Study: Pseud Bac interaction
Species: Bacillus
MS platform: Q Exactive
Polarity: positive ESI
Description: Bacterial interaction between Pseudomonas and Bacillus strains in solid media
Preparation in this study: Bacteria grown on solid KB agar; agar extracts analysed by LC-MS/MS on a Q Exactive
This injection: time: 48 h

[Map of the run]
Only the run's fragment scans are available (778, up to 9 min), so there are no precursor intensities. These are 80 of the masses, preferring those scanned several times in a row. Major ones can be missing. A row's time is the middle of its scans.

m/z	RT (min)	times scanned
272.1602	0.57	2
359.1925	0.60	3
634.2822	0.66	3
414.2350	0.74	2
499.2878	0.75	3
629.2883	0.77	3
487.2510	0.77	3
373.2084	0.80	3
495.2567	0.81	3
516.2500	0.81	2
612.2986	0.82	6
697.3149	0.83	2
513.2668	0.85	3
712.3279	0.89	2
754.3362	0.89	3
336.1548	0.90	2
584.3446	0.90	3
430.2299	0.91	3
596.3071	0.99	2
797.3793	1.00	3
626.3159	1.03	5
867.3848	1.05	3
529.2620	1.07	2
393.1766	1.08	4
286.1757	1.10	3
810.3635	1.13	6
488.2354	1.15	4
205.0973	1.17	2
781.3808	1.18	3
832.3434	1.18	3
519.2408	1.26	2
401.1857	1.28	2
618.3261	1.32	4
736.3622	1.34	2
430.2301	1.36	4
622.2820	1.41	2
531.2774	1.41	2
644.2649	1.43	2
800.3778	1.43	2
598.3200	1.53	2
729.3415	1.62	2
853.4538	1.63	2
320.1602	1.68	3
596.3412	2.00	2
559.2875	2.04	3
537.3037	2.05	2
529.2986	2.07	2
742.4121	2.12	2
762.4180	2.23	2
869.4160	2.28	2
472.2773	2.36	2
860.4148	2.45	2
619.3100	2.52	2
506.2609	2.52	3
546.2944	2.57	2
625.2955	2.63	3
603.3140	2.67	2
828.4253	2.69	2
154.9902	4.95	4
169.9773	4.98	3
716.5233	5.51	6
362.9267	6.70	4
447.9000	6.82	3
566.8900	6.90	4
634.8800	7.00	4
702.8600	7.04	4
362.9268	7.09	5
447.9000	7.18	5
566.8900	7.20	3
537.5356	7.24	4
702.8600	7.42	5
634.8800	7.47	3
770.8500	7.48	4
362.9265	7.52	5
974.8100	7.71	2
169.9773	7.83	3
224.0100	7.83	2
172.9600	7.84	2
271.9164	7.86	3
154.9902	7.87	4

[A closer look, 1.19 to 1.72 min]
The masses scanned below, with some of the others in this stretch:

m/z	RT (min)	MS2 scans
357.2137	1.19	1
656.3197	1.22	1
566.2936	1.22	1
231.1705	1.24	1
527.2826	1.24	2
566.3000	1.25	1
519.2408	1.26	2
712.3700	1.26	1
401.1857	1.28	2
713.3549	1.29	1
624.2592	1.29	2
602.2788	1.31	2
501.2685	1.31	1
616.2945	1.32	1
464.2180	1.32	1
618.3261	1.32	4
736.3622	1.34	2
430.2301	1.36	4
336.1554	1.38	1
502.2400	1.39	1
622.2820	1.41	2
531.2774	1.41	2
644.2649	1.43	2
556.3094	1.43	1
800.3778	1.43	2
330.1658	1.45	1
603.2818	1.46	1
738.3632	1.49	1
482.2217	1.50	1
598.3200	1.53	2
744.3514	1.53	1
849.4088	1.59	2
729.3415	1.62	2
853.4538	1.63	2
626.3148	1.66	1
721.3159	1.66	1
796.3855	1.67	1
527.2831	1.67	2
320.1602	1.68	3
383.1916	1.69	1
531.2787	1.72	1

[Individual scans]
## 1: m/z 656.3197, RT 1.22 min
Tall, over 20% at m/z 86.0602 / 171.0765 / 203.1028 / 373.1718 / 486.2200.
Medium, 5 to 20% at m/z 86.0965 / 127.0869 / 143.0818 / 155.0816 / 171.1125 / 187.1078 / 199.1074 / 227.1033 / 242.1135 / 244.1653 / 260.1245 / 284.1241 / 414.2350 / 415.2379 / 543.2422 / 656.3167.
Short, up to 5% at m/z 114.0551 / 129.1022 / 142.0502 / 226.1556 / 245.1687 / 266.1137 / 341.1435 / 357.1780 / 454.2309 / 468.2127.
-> Fragments with one fitting formula: 171.0765 C7H11N2O3+, 143.0818 C6H11N2O2+, 86.0965 C5H12N+, 86.0602 C4H8NO+.

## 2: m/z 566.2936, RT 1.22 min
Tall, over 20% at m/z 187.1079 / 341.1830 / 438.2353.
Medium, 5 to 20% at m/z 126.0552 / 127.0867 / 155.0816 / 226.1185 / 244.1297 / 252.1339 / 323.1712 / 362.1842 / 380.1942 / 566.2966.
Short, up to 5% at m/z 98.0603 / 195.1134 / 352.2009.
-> Ion formula probably C25H40N7O8+. (p = 0.58).
Assigned peaks:
  126.0552 C6H8NO2+
  187.1079 C8H15N2O3+
  195.1134 C10H15N2O2+
  226.1185 C10H16N3O3+
  252.1339 C12H18N3O3+
  341.1830 C15H25N4O5+
  380.1942 C17H26N5O5+
  438.2353 C20H32N5O6+
  566.2966 C25H40N7O8+ (precursor)
Candidates for C25H39N7O8 [M+H]+, with the chance of each:
  CCC(C)C(NC(=O)C(Cc1cnc[nH]1)NC(=O)C(N)CCC(=O)O)C(=O)N1CCCC1C(=O)NC(C)C(=O)O 0.48
  none of these 0.52

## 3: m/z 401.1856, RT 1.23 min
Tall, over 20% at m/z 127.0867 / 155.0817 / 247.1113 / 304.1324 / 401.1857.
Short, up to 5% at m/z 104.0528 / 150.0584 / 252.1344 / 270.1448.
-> Ion C17H29N4O5S+, likely [M+H]+ of C17H28N4O5S; structure open. (p = 0.97). Class: Polypeptides.
Assigned peaks:
  247.1113 C10H19N2O3S+
  252.1344 C12H18N3O3+
  304.1324 C12H22N3O4S+ (C5H7NO lost)
  401.1857 C17H29N4O5S+ (precursor)
Candidates for C17H28N4O5S [M+H]+, with the chance of each:
  CSCCC(NC(=O)C1CCCN1C(=O)CNC(=O)C1CCCN1)C(=O)O (in silico) 0.22
  none of these 0.78

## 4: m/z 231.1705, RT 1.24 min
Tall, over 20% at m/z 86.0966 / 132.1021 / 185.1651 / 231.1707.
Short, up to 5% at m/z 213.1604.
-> Ion C11H23N2O3+, likely [M+H]+ of C11H22N2O3; structure open. (p = 0.95). Class: Carboxylic acids and derivatives.
Assigned peaks:
  86.0966 C5H12N+
  132.1021 C6H14NO2+ (C5H9NO lost)
  185.1651 C10H21N2O+ (CH2O2 lost)
  231.1707 C11H23N2O3+ (precursor)

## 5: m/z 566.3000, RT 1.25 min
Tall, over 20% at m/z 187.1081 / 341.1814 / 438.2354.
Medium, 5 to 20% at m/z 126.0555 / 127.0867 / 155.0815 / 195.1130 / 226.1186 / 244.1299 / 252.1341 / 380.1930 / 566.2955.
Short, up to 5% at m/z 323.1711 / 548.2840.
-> Fragments with one fitting formula: 126.0555 C6H8NO2+.

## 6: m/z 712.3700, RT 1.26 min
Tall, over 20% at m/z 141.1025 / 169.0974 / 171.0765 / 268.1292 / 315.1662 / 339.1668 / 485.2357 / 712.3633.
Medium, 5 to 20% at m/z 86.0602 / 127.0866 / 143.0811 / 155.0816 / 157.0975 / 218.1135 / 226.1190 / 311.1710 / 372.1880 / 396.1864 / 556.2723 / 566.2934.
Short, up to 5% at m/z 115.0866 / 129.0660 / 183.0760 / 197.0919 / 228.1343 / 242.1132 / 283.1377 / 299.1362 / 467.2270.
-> Fragments with one fitting formula: 171.0765 C7H11N2O3+, 169.0974 C8H13N2O2+, 157.0975 C7H13N2O2+, 143.0811 C6H11N2O2+, 141.1025 C7H13N2O+, 86.0602 C4H8NO+.

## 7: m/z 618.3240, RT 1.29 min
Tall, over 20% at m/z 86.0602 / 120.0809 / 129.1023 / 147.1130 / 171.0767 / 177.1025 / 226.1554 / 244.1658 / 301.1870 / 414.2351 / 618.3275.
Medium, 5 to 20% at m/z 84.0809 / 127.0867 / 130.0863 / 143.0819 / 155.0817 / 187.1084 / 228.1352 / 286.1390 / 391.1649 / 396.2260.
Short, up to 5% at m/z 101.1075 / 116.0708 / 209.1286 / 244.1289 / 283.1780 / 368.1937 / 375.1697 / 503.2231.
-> [M+H]+ of C29H43N7O8; probably NCCCCC(NC(=O)C1CCCN1C(=O)CNC(=O)C1CC(O)CN1C(=O)C(Cc1ccccc1)NC(=O)CN)C(=O)O or a near isomer. (p = 0.75). Class: Carboxylic acids and derivatives.
Assigned peaks:
  84.0809 C5H10N+
  86.0602 C4H8NO+
  101.1075 C5H13N2+
  116.0708 C5H10NO2+
  120.0809 C8H10N+
  129.1023 C6H13N2O+
  130.0863 C6H12NO2+
  143.0819 C6H11N2O2+
  147.1130 C6H15N2O2+
  171.0767 C7H11N2O3+
  177.1025 C10H13N2O+
  187.1084 C8H15N2O3+
  226.1554 C11H20N3O2+
  228.1352 C10H18N3O3+
  244.1658 C11H22N3O3+
  286.1390 C12H20N3O5+
  301.1870 C13H25N4O4+
  414.2351 C18H32N5O6+
  618.3275 C29H44N7O8+ (precursor)

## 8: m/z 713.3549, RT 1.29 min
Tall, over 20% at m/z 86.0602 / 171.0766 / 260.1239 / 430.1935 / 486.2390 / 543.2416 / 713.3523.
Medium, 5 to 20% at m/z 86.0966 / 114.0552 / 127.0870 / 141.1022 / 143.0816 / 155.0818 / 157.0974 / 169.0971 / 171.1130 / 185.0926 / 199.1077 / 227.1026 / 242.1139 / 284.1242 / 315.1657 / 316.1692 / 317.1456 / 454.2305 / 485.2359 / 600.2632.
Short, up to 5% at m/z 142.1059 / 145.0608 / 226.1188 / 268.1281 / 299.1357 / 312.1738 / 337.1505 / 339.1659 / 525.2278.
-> Fragments with one fitting formula: 171.1130 C8H15N2O2+, 171.0766 C7H11N2O3+, 157.0974 C7H13N2O2+, 143.0816 C6H11N2O2+, 141.1022 C7H13N2O+, 114.0552 C5H8NO2+, 86.0966 C5H12N+, 86.0602 C4H8NO+.

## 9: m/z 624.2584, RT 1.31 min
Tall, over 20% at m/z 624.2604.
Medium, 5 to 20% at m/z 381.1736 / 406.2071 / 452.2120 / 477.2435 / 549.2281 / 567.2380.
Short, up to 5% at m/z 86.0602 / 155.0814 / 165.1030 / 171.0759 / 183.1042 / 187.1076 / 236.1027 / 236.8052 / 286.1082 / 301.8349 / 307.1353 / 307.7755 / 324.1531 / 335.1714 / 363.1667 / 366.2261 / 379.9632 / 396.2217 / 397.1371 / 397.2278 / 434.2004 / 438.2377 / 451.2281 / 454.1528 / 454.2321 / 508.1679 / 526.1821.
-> Ion formula probably C24H39N7NaO11+. (p = 0.64).
Assigned peaks:
  86.0602 C4H8NO+
  165.1030 C9H13N2O+
  171.0759 C7H11N2O3+
  187.1076 C8H15N2O3+
  236.1027 C11H14N3O3+
  508.1679 C21H26N5O10+
  549.2281 C22H34N6NaO9+ (C2H5NO2 lost)
  567.2380 C22H36N6NaO10+ (C2H3NO lost)
  624.2604 C24H39N7NaO11+ (precursor)

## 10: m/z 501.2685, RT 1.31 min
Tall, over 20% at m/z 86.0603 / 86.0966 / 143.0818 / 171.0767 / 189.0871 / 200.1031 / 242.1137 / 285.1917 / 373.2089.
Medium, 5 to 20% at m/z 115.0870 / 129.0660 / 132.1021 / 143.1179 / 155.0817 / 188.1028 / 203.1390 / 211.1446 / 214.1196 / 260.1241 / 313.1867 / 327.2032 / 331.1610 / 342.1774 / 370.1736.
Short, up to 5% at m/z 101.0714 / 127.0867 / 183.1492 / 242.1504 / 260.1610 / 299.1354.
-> Ion formula probably C21H37N6O8+. A better scan would help confirm this. (p = 0.67).
Assigned peaks:
  86.0603 C4H8NO+
  86.0966 C5H12N+
  115.0870 C5H11N2O+
  129.0660 C5H9N2O2+
  132.1021 C6H14NO2+
  143.0818 C6H11N2O2+
  143.1179 C7H15N2O+
  171.0767 C7H11N2O3+
  183.1492 C10H19N2O+
  188.1028 C7H14N3O3+
  189.0871 C7H13N2O4+
  200.1031 C8H14N3O3+
  203.1390 C9H19N2O3+
  211.1446 C11H19N2O2+
  214.1196 C9H16N3O3+
  242.1137 C10H16N3O4+
  260.1241 C10H18N3O5+
  285.1917 C13H25N4O3+
  299.1354 C12H19N4O5+
  327.2032 C15H27N4O4+
  331.1610 C13H23N4O6+
  342.1774 C14H24N5O5+
  373.2089 C16H29N4O6+

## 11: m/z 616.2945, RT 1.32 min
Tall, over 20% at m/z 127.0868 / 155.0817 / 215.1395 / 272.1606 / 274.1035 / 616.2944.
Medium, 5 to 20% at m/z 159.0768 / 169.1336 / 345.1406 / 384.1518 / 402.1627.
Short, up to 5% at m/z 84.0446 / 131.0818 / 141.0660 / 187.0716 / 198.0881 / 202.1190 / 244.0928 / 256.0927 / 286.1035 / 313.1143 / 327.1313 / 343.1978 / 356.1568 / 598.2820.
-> Ion C25H42N7O11+, likely [M+H]+ of C25H41N7O11; structure open. (p = 0.99). Class: Polypeptides.
Assigned peaks:
  131.0818 C5H11N2O2+
  159.0768 C6H11N2O3+
  169.1336 C9H17N2O+
  215.1395 C10H19N2O3+
  256.0927 C10H14N3O5+
  272.1606 C12H22N3O4+
  274.1035 C10H16N3O6+
  402.1627 C15H24N5O8+
  616.2944 C25H42N7O11+ (precursor)

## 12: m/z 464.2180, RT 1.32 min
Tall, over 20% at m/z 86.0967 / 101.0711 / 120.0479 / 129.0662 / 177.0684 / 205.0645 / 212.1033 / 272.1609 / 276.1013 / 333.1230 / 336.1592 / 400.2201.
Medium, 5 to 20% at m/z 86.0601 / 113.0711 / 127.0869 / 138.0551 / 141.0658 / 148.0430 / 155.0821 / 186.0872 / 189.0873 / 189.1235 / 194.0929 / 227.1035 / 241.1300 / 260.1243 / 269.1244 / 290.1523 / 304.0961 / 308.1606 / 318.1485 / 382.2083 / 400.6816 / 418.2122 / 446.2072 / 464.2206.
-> Ion C18H34N5O7S+, likely [M+H]+ of C18H33N5O7S; structure open. (p = 0.98).
Assigned peaks:
  86.0601 C4H8NO+
  86.0967 C5H12N+
  101.0711 C4H9N2O+
  113.0711 C5H9N2O+
  120.0479 C4H10NOS+
  129.0662 C5H9N2O2+
  138.0551 C7H8NO2+
  141.0658 C6H9N2O2+
  148.0430 C5H10NO2S+
  186.0872 C7H12N3O3+
  189.0873 C7H13N2O4+
  189.1235 C8H17N2O3+
  194.0929 C9H12N3O2+
  212.1033 C9H14N3O3+
  227.1035 C10H15N2O4+
  241.1300 C10H17N4O3+
  260.1243 C10H18N3O5+
  269.1244 C11H17N4O4+
  272.1609 C12H22N3O4+
  276.1013 C10H18N3O4S+
  290.1523 C12H24N3O3S+
  304.0961 C11H18N3O5S+
  308.1606 C15H22N3O4+
  318.1485 C13H24N3O4S+
  333.1230 C12H21N4O5S+
  336.1592 C13H26N3O5S+
  382.2083 C17H28N5O5+
  400.2201 C17H30N5O6+ (CH4OS lost)
  418.2122 C17H32N5O5S+ (CH2O2 lost)
  446.2072 C18H32N5O6S+ (H2O lost)
  464.2206 C18H34N5O7S+ (precursor)

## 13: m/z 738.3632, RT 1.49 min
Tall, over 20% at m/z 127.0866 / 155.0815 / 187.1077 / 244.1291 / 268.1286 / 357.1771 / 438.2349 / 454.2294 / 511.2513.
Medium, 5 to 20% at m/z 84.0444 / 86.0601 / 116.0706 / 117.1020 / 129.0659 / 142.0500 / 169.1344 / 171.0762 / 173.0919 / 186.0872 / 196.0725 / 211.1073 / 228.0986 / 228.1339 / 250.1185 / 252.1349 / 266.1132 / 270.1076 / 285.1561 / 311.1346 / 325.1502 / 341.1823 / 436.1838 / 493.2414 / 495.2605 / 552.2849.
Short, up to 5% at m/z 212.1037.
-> Fragments with one fitting formula: 173.0919 C7H13N2O3+, 171.0762 C7H11N2O3+, 169.1344 C9H17N2O+, 142.0500 C6H8NO3+, 129.0659 C5H9N2O2+, 117.1020 C5H13N2O+, 116.0706 C5H10NO2+, 86.0601 C4H8NO+, 84.0444 C4H6NO+.

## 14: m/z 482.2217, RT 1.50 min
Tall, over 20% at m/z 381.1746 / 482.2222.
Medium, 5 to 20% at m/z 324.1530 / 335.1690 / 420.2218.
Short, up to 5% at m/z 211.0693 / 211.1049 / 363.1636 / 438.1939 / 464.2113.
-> Ion C19H33N5NaO8+, likely [M+Na]+ of C19H33N5O8; structure open. (p = 0.99).
Assigned peaks:
  381.1746 C15H26N4NaO6+
  420.2218 C18H31N5NaO5+ (CH2O3 lost)
  464.2113 C19H31N5NaO7+ (H2O lost)
  482.2222 C19H33N5NaO8+ (precursor)

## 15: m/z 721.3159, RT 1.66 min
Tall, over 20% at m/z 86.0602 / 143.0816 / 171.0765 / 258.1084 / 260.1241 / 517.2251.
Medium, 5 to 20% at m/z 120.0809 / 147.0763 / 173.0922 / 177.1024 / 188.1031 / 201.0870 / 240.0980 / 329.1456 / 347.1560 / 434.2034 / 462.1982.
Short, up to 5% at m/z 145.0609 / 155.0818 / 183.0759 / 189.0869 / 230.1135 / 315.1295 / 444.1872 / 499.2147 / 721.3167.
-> Ion C31H45N8O12+, likely [M+H]+ of C31H44N8O12; structure open. (p = 0.93). Class: Carboxylic acids and derivatives.
Assigned peaks:
  86.0602 C4H8NO+
  120.0809 C8H10N+
  143.0816 C6H11N2O2+
  147.0763 C5H11N2O3+
  171.0765 C7H11N2O3+
  173.0922 C7H13N2O3+
  177.1024 C10H13N2O+
  188.1031 C7H14N3O3+
  189.0869 C7H13N2O4+
  201.0870 C8H13N2O4+
  230.1135 C9H16N3O4+
  240.0980 C10H14N3O4+
  258.1084 C10H16N3O5+
  260.1241 C10H18N3O5+
  499.2147 C20H31N6O9+
  517.2251 C20H33N6O10+
  721.3167 C31H45N8O12+ (precursor)

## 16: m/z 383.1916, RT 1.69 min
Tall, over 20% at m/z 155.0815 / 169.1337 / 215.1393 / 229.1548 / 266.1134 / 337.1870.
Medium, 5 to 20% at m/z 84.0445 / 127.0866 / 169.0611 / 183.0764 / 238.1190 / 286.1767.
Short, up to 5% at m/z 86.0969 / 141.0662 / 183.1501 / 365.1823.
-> Ion C17H27N4O6+, likely [M+H]+ of C17H26N4O6; structure open. (p = 0.92).
Assigned peaks:
  84.0445 C4H6NO+
  141.0662 C6H9N2O2+
  169.0611 C7H9N2O3+
  169.1337 C9H17N2O+
  183.0764 C8H11N2O3+
  215.1393 C10H19N2O3+
  229.1548 C11H21N2O3+
  238.1190 C11H16N3O3+
  266.1134 C12H16N3O4+
  286.1767 C13H24N3O4+ (C4H3NO2 lost)
  337.1870 C16H25N4O4+ (CH2O2 lost)
Candidates, with the chance of each:
  CC(C)C(NC(=O)C1CCCN1C(=O)CNC(=O)C1CCC(=O)N1)C(=O)O as [M+H]+ (in silico) 0.19
  CC(C)C(NC(=O)C1CCCN1C(=O)CNC(=O)C(N)CCC(=O)O)C(=O)O as [M+H-H2O]+ (in silico) 0.03
  none of these 0.78

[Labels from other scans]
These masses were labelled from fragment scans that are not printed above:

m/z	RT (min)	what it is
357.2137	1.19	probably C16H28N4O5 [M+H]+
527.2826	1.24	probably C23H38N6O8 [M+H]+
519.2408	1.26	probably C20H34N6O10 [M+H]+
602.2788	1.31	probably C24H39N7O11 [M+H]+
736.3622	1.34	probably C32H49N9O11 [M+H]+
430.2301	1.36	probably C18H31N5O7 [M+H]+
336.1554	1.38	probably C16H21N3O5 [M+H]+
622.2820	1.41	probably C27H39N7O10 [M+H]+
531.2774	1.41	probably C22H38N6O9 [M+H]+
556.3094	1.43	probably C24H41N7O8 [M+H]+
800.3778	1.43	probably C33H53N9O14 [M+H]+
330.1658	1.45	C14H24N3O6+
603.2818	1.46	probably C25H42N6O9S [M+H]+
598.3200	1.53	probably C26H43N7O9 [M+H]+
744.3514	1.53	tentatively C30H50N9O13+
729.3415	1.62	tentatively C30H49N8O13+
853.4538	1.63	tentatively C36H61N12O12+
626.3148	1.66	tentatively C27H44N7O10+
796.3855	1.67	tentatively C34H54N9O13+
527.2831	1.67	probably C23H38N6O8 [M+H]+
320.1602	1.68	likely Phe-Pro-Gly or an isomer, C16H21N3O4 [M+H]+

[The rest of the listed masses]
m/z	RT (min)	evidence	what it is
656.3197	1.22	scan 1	unknown
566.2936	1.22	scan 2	tentatively C25H40N7O8+
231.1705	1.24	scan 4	probably C11H22N2O3 [M+H]+
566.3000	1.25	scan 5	unknown
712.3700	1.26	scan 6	unknown
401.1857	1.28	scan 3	probably C17H28N4O5S [M+H]+
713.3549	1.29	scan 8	unknown
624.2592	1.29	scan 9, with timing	probably [M+Na]+ of the molecule that gives 602.2788 (C24H39N7O11)
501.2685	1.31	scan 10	tentatively C21H37N6O8+
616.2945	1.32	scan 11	probably C25H41N7O11 [M+H]+
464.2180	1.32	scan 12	probably C18H33N5O7S [M+H]+
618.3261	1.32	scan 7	likely NCCCCC(NC(=O)C1CCCN1C(=O)CNC(=O)C1CC(O)CN1C(=O)C(Cc1ccccc1)NC(=O)CN)C(=O)O or an isomer, C29H43N7O8 [M+H]+
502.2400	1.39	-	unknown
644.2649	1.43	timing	probably [M+Na]+ of the molecule that gives 622.2820 (C27H39N7O10)
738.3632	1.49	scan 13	unknown
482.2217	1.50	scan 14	probably C19H33N5O8 [M+Na]+
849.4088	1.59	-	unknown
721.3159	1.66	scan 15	probably C31H44N8O12 [M+H]+
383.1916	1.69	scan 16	probably C17H26N4O6 [M+H]+
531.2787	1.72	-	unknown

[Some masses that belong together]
- At 1.31 min, 2 masses probably come from one molecule, C24H39N7O11: 602.2788 [M+H]+ and 624.2592 [M+Na]+.
- At 1.41 min, 2 masses probably come from one molecule, C27H39N7O10: 622.2820 [M+H]+ and 644.2649 [M+Na]+.